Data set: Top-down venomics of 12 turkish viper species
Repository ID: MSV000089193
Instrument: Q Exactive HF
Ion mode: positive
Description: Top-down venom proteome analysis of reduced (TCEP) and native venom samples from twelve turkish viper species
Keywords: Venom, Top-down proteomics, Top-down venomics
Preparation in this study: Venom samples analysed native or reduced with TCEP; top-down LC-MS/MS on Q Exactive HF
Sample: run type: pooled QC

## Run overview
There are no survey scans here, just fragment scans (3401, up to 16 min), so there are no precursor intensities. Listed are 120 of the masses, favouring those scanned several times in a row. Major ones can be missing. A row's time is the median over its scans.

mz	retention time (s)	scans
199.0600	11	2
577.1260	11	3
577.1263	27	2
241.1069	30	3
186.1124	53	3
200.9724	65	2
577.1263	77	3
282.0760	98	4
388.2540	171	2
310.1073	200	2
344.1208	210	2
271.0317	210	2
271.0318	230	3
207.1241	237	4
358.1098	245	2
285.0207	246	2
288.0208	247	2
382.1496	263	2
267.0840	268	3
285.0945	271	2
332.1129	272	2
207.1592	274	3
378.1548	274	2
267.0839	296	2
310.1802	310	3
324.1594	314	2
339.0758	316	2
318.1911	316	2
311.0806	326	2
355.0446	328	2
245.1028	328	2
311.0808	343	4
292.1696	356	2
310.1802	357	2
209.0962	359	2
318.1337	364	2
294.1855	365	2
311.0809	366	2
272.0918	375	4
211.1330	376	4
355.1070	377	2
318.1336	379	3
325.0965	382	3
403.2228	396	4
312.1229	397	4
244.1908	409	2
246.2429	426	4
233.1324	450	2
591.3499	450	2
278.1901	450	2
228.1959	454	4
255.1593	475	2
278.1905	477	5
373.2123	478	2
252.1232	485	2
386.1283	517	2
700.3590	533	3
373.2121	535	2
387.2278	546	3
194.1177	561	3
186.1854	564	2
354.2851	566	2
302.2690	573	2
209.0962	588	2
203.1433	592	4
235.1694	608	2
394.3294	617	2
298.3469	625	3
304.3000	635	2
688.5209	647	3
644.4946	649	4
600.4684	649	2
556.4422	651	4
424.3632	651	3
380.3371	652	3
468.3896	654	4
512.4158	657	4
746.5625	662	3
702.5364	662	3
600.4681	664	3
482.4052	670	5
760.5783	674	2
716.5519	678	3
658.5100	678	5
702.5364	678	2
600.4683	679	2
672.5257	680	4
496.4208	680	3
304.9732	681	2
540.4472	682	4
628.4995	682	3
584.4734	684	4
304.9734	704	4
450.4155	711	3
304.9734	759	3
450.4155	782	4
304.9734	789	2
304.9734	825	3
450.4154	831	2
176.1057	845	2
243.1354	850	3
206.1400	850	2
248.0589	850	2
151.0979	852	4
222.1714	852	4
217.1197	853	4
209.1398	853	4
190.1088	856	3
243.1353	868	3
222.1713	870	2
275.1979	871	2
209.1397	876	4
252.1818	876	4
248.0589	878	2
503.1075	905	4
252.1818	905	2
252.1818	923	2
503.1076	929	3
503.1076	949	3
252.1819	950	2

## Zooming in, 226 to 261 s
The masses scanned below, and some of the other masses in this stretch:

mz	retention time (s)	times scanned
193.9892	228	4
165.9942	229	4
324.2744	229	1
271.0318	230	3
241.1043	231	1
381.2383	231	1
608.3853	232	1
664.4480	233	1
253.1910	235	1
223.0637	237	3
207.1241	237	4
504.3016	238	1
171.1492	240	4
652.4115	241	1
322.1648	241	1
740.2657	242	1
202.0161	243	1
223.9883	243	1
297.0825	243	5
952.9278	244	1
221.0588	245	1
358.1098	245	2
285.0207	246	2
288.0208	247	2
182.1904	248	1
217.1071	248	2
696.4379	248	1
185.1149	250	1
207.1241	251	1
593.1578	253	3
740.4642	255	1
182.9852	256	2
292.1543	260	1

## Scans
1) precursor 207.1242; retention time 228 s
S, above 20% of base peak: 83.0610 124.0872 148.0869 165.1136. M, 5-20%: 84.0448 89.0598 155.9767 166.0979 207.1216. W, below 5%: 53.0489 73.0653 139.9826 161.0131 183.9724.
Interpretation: Ion C10H15N4O+, likely [M+H]+ of C10H14N4O; structure open. (p = 0.80).
Peak assignments:
m/z 83.0610 C4H7N2+
m/z 84.0448 C4H6NO+
m/z 124.0872 C6H10N3+ (loss of C4H5NO)
m/z 148.0869 C8H10N3+ (loss of C2H5NO)
m/z 165.1136 C8H13N4+ (loss of C2H2O)
m/z 166.0979 C8H12N3O+ (loss of C2H3N)

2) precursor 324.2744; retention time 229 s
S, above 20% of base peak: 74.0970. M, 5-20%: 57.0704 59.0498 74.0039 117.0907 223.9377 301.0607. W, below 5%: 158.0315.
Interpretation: Best ion formula, uncertain: C16H38NO5+. (p = 0.66).
Peak assignments:
m/z 57.0704 C4H9+
m/z 59.0498 C3H7O+
m/z 117.0907 C6H13O2+

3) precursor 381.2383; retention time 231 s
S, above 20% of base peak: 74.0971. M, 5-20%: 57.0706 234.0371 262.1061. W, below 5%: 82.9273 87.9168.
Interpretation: By mass alone: 74.0971 C4H12N+, 57.0706 C4H9+. Tentative formulas, best first: C20H33N2O5+, score 0.35. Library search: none.

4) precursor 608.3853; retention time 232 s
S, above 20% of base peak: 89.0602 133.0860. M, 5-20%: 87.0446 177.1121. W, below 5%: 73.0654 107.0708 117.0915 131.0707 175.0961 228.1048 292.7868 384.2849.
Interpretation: Formula C26H54O14, ion [M+NH4]+. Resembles HO-PEG13-OH (OCCOCCOCCOCCOCCOCCOCCOCCOCCOCCOCCOCCOCCO) but not peak for peak; possibly an isomer.
Peak assignments:
m/z 73.0654 C4H9O+
m/z 87.0446 C4H7O2+
m/z 89.0602 C4H9O2+
m/z 117.0915 C6H13O2+
m/z 133.0860 C6H13O3+
m/z 177.1121 C8H17O4+

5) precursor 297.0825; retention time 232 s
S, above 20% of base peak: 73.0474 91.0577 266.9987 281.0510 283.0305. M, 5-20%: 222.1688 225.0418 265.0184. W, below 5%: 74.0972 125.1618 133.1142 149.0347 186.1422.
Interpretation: Probably not a sample metabolite as such: iron adduct ion, FeC10H25O4S+. (p = 0.68)

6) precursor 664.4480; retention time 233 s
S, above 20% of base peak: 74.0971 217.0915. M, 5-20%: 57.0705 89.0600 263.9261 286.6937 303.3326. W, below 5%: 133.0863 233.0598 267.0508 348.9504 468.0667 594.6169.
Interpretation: By mass alone: 89.0600 C4H9O2+, 74.0971 C4H12N+, 57.0705 C4H9+. No confident formula. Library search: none.

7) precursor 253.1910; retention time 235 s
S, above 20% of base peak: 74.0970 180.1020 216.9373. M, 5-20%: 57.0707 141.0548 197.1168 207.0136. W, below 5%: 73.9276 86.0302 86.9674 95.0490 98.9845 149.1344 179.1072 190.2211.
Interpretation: Best ion formula, uncertain: C14H25N2O2+. (p = 0.66).
Peak assignments:
m/z 57.0707 C4H9+
m/z 74.0970 C4H12N+
m/z 180.1020 C10H14NO2+ (loss of C4H11N)

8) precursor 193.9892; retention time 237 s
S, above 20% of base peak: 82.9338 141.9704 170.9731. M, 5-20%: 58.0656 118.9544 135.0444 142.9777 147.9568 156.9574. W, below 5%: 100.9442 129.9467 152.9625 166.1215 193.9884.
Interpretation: Likely inorganic or metal-containing ion. (p = 0.80)

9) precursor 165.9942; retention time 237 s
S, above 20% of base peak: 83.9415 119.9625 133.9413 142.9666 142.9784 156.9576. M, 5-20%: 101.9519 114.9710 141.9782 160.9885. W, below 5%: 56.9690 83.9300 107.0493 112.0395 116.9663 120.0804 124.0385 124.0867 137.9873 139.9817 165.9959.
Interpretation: Likely inorganic or metal-containing ion. (p = 0.80)

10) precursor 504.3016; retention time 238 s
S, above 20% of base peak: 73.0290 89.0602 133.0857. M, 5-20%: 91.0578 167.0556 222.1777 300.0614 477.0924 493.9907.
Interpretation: Ion C21H46NO12+, likely [M+NH4]+ of C21H42O12; structure open. (p = 0.90). Likely class: Carboxylic acids and derivatives.
Peak assignments:
m/z 73.0290 C3H5O2+
m/z 89.0602 C4H9O2+
m/z 133.0857 C6H13O3+
m/z 167.0556 C5H11O6+

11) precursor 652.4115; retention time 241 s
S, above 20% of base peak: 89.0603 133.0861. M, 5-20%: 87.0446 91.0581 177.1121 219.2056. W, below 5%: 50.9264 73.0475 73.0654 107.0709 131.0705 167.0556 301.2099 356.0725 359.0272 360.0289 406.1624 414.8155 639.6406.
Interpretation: Likely HO-PEG14-OH, OCCOCCOCCOCCOCCOCCOCCOCCOCCOCCOCCOCCOCCOCCO (C28H58O15, [M+NH4]+). (p = 0.84). Likely class: Organooxygen compounds.
Peak assignments:
m/z 87.0446 C4H7O2+
m/z 89.0603 C4H9O2+
m/z 133.0861 C6H13O3+
m/z 177.1121 C8H17O4+
Possible structures for C28H58O15 [M+NH4]+ (probability):
0.84 HO-PEG14-OH, OCCOCCOCCOCCOCCOCCOCCOCCOCCOCCOCCOCCOCCOCCO
0.16 not listed

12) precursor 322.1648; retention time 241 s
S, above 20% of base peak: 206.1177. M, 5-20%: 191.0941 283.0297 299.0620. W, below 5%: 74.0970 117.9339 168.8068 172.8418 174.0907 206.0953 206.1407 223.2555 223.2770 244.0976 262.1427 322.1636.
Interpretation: Best ion formula, uncertain: C17H24NO5+. (p = 0.68).
Peak assignments:
m/z 74.0970 C4H12N+
m/z 191.0941 C11H13NO2+•
m/z 206.1177 C12H16NO2+
m/z 322.1636 C17H24NO5+ precursor

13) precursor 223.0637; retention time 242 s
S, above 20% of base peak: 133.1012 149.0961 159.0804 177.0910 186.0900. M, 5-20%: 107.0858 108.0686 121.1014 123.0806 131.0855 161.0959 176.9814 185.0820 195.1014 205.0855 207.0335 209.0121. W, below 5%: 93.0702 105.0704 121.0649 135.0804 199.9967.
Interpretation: By mass alone: 131.0855 C10H11+, 107.0858 C8H11+. No confident formula. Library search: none.

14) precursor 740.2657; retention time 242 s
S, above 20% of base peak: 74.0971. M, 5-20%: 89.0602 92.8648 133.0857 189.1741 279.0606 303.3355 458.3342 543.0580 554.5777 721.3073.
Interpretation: By mass alone: 89.0602 C4H9O2+, 74.0971 C4H12N+. No confident formula. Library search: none.

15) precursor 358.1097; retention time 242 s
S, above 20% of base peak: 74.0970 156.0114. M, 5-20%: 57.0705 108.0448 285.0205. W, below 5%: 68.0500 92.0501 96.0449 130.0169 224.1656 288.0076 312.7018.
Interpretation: By mass alone: 108.0448 C6H6NO+, 74.0970 C4H12N+, 57.0705 C4H9+. No confident formula. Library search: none.

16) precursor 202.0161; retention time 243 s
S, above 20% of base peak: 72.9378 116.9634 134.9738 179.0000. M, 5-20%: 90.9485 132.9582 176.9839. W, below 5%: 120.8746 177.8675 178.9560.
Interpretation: Likely inorganic or metal-containing ion. (p = 0.80)

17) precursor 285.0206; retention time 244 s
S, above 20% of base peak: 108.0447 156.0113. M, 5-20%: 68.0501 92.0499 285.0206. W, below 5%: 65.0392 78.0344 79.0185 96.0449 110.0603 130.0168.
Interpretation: C10H9ClN4O2S, seen as [M+H]+. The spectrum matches Sulfachloropyridazine, S(=O)(=O)(Nc1ccc(Cl)nn1)c1ccc(N)cc1 (MSI level 2). (Benzenoids / Benzene and substituted derivatives).
Peak assignments:
m/z 65.0392 C5H5+
m/z 68.0501 C4H6N+
m/z 78.0344 C5H4N+
m/z 79.0185 C5H3O+
m/z 92.0499 C6H6N+
m/z 96.0449 C5H6NO+
m/z 108.0447 C6H6NO+
m/z 110.0603 C6H8NO+
m/z 130.0168 C4H5ClN3+
m/z 156.0113 C6H6NO2S+
m/z 285.0206 C10H10ClN4O2S+ precursor

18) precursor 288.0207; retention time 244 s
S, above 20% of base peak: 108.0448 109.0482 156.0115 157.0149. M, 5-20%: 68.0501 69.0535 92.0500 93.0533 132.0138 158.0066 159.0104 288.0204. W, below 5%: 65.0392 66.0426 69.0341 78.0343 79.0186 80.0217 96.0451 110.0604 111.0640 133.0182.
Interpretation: The ion is C10H11ClN3O3S+. (p = 0.94).
Peak assignments:
m/z 68.0501 C4H6N+
m/z 92.0500 C6H6N+
m/z 108.0448 C6H6NO+
m/z 156.0115 C6H6NO2S+
m/z 159.0104 C4H5N3O2S+•
m/z 288.0204 C10H11ClN3O3S+ precursor

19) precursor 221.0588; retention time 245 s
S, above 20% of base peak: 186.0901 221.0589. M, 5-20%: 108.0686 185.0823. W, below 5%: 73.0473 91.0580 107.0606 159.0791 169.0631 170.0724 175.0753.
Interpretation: Ion C10H10ClN4+, likely [M+H]+ of C10H9ClN4; structure open. (p = 0.98).
Peak assignments:
m/z 108.0686 C6H8N2+•
m/z 185.0823 C10H9N4+ (loss of HCl)
m/z 186.0901 C10H10N4+•
m/z 221.0589 C10H10ClN4+ precursor
Possible structures for C10H9ClN4 [M+H]+ (probability):
0.15 4-N-(6-chloropyridazin-3-yl)benzene-1,4-diamine, Nc1ccc(Nc2ccc(Cl)nn2)cc1
0.04 4-N-(5-chloropyrimidin-2-yl)benzene-1,4-diamine, Nc1ccc(Nc2ncc(Cl)cn2)cc1
0.03 Nc1ccc(Nc2nccc(Cl)n2)cc1 (in silico)
0.78 not listed

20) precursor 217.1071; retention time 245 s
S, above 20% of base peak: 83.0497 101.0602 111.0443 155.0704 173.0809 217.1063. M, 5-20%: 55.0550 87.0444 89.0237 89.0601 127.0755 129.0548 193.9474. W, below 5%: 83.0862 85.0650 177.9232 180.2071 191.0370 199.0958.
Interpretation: Tentatively Lactone G (AA-DEG), O=C1CCCCC(=O)OCCOCCO1 (C10H16O5, [M+H]+). (p = 0.62).
Peak assignments:
m/z 55.0550 C4H7+
m/z 83.0497 C5H7O+
m/z 85.0650 C5H9O+
m/z 87.0444 C4H7O2+
m/z 89.0237 C3H5O3+
m/z 89.0601 C4H9O2+
m/z 101.0602 C5H9O2+
m/z 111.0443 C6H7O2+
m/z 127.0755 C7H11O2+ (loss of C3H6O3)
m/z 129.0548 C6H9O3+ (loss of C4H8O2)
m/z 155.0704 C8H11O3+ (loss of C2H6O2)
m/z 173.0809 C8H13O4+ (loss of C2H4O)
m/z 217.1063 C10H17O5+ precursor
Possible structures for C10H16O5 [M+H]+ (probability):
0.62 Lactone G (AA-DEG), O=C1CCCCC(=O)OCCOCCO1
0.38 not listed

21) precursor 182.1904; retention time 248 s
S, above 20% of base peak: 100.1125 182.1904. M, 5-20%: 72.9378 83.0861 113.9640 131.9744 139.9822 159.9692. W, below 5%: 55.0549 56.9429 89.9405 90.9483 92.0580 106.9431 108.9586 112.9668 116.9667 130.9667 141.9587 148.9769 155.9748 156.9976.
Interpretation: The ion is C12H24N+.

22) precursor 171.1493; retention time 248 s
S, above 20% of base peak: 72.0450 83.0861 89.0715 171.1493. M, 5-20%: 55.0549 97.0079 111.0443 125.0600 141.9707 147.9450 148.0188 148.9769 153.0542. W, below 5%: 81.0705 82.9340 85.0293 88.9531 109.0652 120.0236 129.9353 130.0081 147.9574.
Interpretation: Ion C9H19N2O+, likely [M+H]+ of C9H18N2O; structure open. (p = 0.91).
Peak assignments:
m/z 55.0549 C4H7+
m/z 72.0450 C3H6NO+ (loss of C6H13N)
m/z 83.0861 C6H11+ (loss of C3H8N2O)
m/z 89.0715 C3H9N2O+ (loss of C6H10)
m/z 171.1493 C9H19N2O+ precursor
Possible structures for C9H18N2O [M+H]+ (probability):
0.49 3-Cyclohexyl-1,1-dimethylurea, CN(C)C(=O)NC1CCCCC1
0.51 not listed

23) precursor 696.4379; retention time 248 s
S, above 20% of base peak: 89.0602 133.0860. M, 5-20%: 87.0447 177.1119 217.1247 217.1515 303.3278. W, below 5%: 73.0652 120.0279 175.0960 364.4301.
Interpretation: Likely HO-PEG15-OH, OCCOCCOCCOCCOCCOCCOCCOCCOCCOCCOCCOCCOCCOCCOCCO (C30H62O16, [M+NH4]+). (p = 0.88). Likely class: Organooxygen compounds.
Peak assignments:
m/z 87.0447 C4H7O2+
m/z 89.0602 C4H9O2+
m/z 133.0860 C6H13O3+
m/z 177.1119 C8H17O4+
Possible structures for C30H62O16 [M+NH4]+ (probability):
0.88 HO-PEG15-OH, OCCOCCOCCOCCOCCOCCOCCOCCOCCOCCOCCOCCOCCOCCOCCO
0.12 not listed

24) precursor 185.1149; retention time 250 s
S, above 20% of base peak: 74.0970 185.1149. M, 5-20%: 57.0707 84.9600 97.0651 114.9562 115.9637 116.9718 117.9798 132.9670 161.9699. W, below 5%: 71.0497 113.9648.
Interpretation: By mass alone: 57.0707 C4H9+. No confident formula. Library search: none.

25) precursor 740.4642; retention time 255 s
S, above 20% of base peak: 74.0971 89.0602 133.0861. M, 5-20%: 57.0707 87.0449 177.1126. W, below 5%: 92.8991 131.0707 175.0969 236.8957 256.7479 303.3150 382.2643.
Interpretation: The ion is C32H70NO17+. (p = 0.91). Likely class: Organooxygen compounds.
Peak assignments:
m/z 57.0707 C4H9+
m/z 87.0449 C4H7O2+
m/z 89.0602 C4H9O2+
m/z 131.0707 C6H11O3+
m/z 133.0861 C6H13O3+
m/z 177.1126 C8H17O4+

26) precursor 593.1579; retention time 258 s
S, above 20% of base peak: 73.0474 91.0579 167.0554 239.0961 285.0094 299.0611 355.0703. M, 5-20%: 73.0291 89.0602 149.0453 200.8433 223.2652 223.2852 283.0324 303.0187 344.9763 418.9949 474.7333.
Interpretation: Likely siloxane background ion. (p = 0.95)

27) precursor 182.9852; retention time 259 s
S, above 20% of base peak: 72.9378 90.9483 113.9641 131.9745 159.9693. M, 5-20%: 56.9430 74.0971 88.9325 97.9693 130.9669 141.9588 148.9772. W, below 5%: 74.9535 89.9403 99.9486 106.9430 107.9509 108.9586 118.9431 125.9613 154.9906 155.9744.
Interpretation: Likely inorganic or metal-containing ion. (p = 0.80)

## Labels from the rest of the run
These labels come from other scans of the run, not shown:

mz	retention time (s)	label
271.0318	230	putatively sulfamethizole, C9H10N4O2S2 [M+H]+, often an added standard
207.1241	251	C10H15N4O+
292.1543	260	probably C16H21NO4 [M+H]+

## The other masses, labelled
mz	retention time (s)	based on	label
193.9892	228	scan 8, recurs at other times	probably an inorganic or metal-containing ion (perhaps background, or a peak's tail)
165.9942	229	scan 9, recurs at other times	probably an inorganic or metal-containing ion (perhaps background, or a peak's tail)
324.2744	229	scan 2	tentatively C16H38NO5+
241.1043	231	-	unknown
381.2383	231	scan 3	unknown
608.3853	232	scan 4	tentatively HO-PEG13-OH or an isomer, C26H54O14 [M+NH4]+, usually a lab contaminant
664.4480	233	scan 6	unknown
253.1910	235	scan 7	tentatively C14H25N2O2+
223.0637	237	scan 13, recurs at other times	unknown (perhaps background, or a peak's tail)
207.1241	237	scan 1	probably C10H14N4O [M+H]+
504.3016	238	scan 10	probably C21H42O12 [M+NH4]+
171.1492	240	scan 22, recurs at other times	probably C9H18N2O [M+H]+ (perhaps background, or a peak's tail)
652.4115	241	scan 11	likely HO-PEG14-OH, C28H58O15 [M+NH4]+, usually a lab contaminant
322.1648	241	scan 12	tentatively C17H24NO5+
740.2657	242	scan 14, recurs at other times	unknown (perhaps background, or a peak's tail)
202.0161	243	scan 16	probably an inorganic or metal-containing ion
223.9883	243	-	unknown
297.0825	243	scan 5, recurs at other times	probably an iron adduct ion (perhaps background, or a peak's tail)
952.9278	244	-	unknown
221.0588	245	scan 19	probably C10H9ClN4 [M+H]+
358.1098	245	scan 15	unknown
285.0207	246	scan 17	putatively Sulfachloropyridazine, C10H9ClN4O2S [M+H]+, often an added standard
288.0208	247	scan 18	C10H11ClN3O3S+
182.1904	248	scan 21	probably C12H24N+
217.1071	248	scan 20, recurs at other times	tentatively Lactone G (AA-DEG), C10H16O5 [M+H]+, usually a lab contaminant (perhaps background, or a peak's tail)
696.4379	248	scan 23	likely HO-PEG15-OH, C30H62O16 [M+NH4]+, usually a lab contaminant
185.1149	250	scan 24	unknown
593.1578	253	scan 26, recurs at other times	probably a siloxane background ion (perhaps background, or a peak's tail)
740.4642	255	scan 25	C32H70NO17+, in a PEG-type series, so probably a contaminant
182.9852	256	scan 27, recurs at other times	probably an inorganic or metal-containing ion (perhaps background, or a peak's tail)